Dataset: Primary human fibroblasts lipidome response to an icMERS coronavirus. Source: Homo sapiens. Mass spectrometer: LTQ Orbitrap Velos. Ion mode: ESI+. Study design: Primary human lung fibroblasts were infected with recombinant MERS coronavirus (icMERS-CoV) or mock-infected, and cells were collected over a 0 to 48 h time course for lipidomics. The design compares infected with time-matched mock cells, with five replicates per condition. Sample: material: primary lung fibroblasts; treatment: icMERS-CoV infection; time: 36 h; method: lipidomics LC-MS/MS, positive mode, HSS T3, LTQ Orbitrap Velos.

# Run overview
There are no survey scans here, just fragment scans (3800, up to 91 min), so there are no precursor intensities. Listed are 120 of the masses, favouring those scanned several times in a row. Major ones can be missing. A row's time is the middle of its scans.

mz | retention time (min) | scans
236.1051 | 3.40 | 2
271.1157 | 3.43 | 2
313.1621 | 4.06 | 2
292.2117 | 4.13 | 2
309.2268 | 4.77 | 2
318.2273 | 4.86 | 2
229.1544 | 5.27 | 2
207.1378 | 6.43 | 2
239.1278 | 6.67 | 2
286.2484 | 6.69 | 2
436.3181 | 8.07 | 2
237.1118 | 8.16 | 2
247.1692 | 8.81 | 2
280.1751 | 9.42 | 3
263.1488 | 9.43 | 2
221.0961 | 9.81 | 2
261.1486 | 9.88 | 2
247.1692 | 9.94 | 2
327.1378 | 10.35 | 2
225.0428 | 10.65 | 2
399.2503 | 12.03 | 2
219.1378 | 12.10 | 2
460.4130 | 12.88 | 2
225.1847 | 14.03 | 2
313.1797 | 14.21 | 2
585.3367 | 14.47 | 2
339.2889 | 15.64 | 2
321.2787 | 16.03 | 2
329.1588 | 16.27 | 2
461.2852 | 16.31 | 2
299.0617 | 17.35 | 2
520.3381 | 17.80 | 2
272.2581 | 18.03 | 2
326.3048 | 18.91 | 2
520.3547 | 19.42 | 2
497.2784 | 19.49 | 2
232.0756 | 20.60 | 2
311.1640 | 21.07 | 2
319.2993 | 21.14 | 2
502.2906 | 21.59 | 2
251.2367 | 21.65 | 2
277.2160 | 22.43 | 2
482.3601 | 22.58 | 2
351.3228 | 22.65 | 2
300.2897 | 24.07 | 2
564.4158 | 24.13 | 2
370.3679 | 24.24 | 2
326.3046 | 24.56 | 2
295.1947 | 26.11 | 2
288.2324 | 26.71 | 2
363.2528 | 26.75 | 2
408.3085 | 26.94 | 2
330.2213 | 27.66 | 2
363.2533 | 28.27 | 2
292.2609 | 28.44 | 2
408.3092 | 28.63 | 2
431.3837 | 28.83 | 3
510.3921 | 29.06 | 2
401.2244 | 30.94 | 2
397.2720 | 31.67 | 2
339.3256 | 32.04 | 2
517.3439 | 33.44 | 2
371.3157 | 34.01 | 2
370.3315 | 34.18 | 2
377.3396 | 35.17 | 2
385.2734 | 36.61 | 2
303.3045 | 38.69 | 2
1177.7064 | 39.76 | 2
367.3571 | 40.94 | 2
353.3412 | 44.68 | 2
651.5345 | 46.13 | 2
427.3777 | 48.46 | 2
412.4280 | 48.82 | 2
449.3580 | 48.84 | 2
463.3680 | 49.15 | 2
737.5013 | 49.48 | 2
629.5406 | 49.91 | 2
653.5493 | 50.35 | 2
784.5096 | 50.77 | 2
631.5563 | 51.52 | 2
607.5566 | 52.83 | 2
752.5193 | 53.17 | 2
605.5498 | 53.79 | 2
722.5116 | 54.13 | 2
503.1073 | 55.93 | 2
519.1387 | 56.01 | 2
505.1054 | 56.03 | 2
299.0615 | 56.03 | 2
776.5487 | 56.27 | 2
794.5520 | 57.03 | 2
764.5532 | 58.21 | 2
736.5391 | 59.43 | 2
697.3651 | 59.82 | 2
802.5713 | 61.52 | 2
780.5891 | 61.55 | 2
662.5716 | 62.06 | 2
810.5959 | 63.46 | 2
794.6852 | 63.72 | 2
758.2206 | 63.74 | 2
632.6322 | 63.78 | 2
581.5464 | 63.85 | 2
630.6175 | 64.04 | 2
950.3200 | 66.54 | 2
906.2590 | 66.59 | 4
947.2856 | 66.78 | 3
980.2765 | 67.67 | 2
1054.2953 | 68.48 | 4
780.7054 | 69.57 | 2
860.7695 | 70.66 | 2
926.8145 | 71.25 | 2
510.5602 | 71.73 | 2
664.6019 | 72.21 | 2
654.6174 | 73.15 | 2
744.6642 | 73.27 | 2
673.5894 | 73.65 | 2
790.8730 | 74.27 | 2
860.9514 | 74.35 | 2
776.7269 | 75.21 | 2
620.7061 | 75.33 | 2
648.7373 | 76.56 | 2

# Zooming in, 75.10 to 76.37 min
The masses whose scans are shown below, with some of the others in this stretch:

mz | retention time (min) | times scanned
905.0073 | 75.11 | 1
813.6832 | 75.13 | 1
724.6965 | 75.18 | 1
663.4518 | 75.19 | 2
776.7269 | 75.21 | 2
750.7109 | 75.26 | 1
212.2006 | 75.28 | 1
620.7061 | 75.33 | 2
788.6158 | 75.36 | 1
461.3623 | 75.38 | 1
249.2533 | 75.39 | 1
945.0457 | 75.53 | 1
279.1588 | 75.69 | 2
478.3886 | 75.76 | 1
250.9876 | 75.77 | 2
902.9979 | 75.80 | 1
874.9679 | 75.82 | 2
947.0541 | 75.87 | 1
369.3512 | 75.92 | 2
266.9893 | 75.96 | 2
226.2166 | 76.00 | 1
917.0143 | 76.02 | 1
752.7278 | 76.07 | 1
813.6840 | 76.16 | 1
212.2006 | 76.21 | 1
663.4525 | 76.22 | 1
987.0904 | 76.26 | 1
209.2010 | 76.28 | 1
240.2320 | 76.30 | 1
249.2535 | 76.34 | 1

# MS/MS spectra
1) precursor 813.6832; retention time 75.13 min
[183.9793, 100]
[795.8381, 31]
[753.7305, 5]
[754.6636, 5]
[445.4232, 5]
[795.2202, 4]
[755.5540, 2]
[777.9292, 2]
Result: C47H94N2O6P+; most likely C47H93N2O6P as [M+H]+. No structure assigned. Class: Sphingolipids. A better scan would help confirm this.

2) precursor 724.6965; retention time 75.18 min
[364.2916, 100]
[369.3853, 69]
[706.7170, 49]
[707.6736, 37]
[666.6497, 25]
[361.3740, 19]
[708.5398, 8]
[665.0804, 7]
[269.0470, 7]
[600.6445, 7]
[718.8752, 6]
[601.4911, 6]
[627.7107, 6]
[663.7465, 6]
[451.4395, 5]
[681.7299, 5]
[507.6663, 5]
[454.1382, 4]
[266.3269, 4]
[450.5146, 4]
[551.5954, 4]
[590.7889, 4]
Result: Tentative composition C49H90NO2+. Some main peaks are unassigned, so the spectrum may be mixed.

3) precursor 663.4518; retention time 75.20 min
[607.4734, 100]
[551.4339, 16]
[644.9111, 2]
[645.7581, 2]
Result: Ion formula C42H64O4P+; adduct and structure open. A better scan would help confirm this.

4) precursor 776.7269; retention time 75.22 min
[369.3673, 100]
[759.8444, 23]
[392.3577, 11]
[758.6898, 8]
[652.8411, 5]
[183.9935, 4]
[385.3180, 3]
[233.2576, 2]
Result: Tentative composition C53H94NO2+. A better scan would help confirm this. Some main peaks are unassigned, so the spectrum may be mixed.

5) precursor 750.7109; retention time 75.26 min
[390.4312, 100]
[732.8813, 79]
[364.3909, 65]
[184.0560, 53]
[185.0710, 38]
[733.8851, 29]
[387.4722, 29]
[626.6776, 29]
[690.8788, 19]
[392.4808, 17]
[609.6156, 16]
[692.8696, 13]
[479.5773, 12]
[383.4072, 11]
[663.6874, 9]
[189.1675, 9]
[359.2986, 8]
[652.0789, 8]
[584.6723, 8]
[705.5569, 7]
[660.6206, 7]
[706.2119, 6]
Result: Tentative composition C51H92NO2+. A better scan would help confirm this. Some main peaks are unassigned, so the spectrum may be mixed.

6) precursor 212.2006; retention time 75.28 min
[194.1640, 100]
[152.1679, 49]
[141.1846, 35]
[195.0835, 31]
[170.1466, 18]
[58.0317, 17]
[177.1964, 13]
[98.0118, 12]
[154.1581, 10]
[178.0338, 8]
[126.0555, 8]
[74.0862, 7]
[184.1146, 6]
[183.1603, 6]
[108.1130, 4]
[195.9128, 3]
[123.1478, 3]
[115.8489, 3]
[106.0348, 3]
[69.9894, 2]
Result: Tentative composition C13H26NO+. A better scan would help confirm this. Some main peaks are unassigned, so the spectrum may be mixed.

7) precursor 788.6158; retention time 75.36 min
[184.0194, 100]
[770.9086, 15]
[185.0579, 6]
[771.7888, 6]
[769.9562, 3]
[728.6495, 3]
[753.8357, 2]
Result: Tentative composition C44H87NO8P+. A better scan would help confirm this. Some main peaks are unassigned, so the spectrum may be mixed.

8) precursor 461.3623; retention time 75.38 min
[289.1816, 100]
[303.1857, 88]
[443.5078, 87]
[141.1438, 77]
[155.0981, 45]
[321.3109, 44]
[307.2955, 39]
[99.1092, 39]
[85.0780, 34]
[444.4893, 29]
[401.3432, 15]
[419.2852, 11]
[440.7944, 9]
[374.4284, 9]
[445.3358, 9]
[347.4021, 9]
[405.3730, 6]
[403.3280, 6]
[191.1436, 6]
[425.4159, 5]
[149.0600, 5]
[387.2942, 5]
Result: Tentative composition C29H49O4+. A better scan would help confirm this. Some main peaks are unassigned, so the spectrum may be mixed.

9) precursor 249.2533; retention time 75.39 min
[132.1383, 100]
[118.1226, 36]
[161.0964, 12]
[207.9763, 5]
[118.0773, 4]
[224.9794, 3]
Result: Fragments with one fitting formula: 132.1383 C7H18NO+, 118.1226 C6H16NO+.

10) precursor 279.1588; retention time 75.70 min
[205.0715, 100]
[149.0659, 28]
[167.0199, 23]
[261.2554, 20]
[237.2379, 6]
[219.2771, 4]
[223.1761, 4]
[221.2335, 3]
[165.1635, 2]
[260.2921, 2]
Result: Ion formula C16H23O4+; adduct and structure open. A better scan would help confirm this. Some main peaks are unassigned, so the spectrum may be mixed.

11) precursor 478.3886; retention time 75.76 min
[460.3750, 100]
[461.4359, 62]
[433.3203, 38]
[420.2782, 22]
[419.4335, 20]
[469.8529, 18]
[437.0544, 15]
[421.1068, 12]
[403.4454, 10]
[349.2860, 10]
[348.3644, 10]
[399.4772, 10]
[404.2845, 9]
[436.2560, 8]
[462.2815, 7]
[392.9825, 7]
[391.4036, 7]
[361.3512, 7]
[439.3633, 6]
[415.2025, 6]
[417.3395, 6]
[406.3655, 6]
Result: Tentative composition C29H52NO4+.

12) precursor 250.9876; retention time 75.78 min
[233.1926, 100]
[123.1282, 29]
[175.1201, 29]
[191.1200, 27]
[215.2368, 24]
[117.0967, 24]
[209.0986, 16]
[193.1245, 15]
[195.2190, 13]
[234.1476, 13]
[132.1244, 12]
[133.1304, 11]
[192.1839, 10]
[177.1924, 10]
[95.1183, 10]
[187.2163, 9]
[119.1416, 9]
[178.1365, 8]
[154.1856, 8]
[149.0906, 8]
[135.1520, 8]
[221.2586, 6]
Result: Reads as inorganic or metal-containing ion. A better scan would help confirm this.

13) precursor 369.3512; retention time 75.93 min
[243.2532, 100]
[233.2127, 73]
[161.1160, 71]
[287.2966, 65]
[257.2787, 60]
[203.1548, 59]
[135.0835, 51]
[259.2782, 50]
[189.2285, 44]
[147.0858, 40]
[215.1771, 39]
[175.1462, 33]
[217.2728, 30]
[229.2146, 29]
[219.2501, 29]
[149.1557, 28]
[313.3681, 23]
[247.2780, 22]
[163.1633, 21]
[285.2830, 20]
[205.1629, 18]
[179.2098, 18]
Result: Ion formula C27H45+; adduct and structure open. A better scan would help confirm this. Some main peaks are unassigned, so the spectrum may be mixed.

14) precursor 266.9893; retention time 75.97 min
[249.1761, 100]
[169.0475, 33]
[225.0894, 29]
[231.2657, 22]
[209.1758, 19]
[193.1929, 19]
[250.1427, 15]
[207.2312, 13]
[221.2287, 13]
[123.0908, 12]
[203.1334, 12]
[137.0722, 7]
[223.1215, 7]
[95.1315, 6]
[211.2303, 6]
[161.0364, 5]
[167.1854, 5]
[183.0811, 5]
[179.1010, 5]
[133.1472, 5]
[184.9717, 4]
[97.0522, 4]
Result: Reads as inorganic or metal-containing ion. A better scan would help confirm this.

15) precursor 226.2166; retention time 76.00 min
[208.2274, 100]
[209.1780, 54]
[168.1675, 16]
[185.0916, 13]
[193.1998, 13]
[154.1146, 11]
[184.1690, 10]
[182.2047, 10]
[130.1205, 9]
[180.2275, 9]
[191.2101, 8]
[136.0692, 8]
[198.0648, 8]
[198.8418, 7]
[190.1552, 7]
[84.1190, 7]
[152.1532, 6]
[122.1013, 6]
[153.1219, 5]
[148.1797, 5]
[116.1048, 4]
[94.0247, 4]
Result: Tentative composition C14H28NO+. A better scan would help confirm this. Some main peaks are unassigned, so the spectrum may be mixed.

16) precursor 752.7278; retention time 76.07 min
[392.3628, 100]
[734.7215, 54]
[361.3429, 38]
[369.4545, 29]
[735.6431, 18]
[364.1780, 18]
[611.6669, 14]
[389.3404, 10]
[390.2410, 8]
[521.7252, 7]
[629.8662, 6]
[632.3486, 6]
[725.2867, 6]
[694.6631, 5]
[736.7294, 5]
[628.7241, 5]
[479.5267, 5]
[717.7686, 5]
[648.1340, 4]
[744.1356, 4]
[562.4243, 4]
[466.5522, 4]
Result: Tentative composition C51H94NO2+.

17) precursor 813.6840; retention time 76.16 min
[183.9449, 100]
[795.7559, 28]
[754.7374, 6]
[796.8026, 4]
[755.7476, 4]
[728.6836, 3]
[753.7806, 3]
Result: Tentative composition C47H94N2O6P+. A better scan would help confirm this. Some main peaks are unassigned, so the spectrum may be mixed.

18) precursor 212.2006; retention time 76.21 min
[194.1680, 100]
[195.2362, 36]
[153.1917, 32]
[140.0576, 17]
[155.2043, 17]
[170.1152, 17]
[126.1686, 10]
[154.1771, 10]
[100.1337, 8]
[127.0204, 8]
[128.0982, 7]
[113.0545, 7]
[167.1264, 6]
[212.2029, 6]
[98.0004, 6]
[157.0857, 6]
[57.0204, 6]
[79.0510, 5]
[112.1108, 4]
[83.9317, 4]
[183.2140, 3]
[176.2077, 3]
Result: Tentative composition C13H26NO+. Some main peaks are unassigned, so the spectrum may be mixed.

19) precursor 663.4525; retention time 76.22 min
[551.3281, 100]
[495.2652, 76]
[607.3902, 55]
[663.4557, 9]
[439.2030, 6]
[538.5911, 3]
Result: Likely Tris(2,4-di-tert-butylphenyl)phosphate, CC(C)(C)c1ccc(OP(=O)(Oc2ccc(C(C)(C)C)cc2C(C)(C)C)Oc2ccc(C(C)(C)C)cc2C(C)(C)C)c(C(C)(C)C)c1 (C42H63O4P, [M+H]+). Class: Organic phosphoric acids and derivatives.
Fragment ions: 439.2030 C26H32O4P+; 495.2652 C30H40O4P+; 551.3281 C34H48O4P+; 607.3902 C38H56O4P+ loss of C4H8; 663.4557 precursor
Chance of each structure for C42H63O4P [M+H]+: Tris(2,4-di-tert-butylphenyl)phosphate, CC(C)(C)c1ccc(OP(=O)(Oc2ccc(C(C)(C)C)cc2C(C)(C)C)Oc2ccc(C(C)(C)C)cc2C(C)(C)C)c(C(C)(C)C)c1 (0.80); tris(3,5-ditert-butylphenyl) phosphate, CC(C)(C)c1cc(OP(=O)(Oc2cc(C(C)(C)C)cc(C(C)(C)C)c2)Oc2cc(C(C)(C)C)cc(C(C)(C)C)c2)cc(C(C)(C)C)c1 (0.04); other (0.16)

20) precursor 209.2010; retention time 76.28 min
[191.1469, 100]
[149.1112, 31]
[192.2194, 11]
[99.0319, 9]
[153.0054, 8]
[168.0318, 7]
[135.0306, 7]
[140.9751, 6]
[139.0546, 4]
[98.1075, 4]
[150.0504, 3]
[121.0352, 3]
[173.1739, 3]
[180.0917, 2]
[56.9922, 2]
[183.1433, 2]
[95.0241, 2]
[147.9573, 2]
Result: Ion formula C13H25N2+; adduct and structure open. A better scan would help confirm this. Some main peaks are unassigned, so the spectrum may be mixed.

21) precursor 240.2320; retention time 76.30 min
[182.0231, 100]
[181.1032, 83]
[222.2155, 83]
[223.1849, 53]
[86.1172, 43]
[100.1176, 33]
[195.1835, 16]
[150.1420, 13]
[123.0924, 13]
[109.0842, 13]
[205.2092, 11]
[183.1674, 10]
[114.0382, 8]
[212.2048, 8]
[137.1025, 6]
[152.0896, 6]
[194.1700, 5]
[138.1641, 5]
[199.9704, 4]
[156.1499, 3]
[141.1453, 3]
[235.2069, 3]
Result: Tentative composition C15H30NO+. A better scan would help confirm this. Some main peaks are unassigned, so the spectrum may be mixed.

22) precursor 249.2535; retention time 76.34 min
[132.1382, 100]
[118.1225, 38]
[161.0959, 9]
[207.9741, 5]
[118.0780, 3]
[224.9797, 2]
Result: Fragments with one fitting formula: 132.1382 C7H18NO+, 118.1225 C6H16NO+.

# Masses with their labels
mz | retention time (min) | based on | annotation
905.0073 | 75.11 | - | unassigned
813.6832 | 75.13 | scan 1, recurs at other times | probably C47H93N2O6P [M+H]+ (perhaps background, or a peak's tail)
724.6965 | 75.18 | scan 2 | tentatively C49H90NO2+ (the spectrum may be mixed)
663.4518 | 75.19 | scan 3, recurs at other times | probably C42H64O4P+ (perhaps background, or a peak's tail)
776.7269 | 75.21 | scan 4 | tentatively C53H94NO2+ (the spectrum may be mixed)
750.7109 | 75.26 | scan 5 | tentatively C51H92NO2+ (the spectrum may be mixed)
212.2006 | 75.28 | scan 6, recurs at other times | tentatively C13H26NO+ (the spectrum may be mixed) (perhaps background, or a peak's tail)
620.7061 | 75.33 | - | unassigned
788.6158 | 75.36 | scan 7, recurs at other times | tentatively C44H87NO8P+ (the spectrum may be mixed) (perhaps background, or a peak's tail)
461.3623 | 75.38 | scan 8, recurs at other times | tentatively C29H49O4+ (the spectrum may be mixed) (perhaps background, or a peak's tail)
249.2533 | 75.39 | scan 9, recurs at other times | unassigned (perhaps background, or a peak's tail)
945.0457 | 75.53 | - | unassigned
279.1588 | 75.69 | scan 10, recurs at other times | probably C16H23O4+ (the spectrum may be mixed) (perhaps background, or a peak's tail)
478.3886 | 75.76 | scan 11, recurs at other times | tentatively C29H52NO4+ (perhaps background, or a peak's tail)
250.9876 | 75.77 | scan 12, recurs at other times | probably an inorganic or metal-containing ion (perhaps background, or a peak's tail)
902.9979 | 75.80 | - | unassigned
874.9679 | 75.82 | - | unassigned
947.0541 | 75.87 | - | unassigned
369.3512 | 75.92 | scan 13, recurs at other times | probably C27H45+ (the spectrum may be mixed) (perhaps background, or a peak's tail)
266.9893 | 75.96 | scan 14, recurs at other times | probably an inorganic or metal-containing ion (perhaps background, or a peak's tail)
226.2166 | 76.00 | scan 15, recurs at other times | tentatively C14H28NO+ (the spectrum may be mixed) (perhaps background, or a peak's tail)
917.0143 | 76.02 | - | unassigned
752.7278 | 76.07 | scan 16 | tentatively C51H94NO2+
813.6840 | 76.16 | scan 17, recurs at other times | tentatively C47H94N2O6P+ (the spectrum may be mixed) (perhaps background, or a peak's tail)
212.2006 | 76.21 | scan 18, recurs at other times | tentatively C13H26NO+ (the spectrum may be mixed) (perhaps background, or a peak's tail)
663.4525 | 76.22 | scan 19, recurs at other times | likely Tris(2,4-di-tert-butylphenyl)phosphate, C42H63O4P [M+H]+, usually a lab contaminant (perhaps background, or a peak's tail)
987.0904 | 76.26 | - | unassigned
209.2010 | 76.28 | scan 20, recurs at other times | probably C13H25N2+ (the spectrum may be mixed) (perhaps background, or a peak's tail)
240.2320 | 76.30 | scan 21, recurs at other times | tentatively C15H30NO+ (the spectrum may be mixed) (perhaps background, or a peak's tail)
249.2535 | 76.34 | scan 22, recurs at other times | unassigned (perhaps background, or a peak's tail)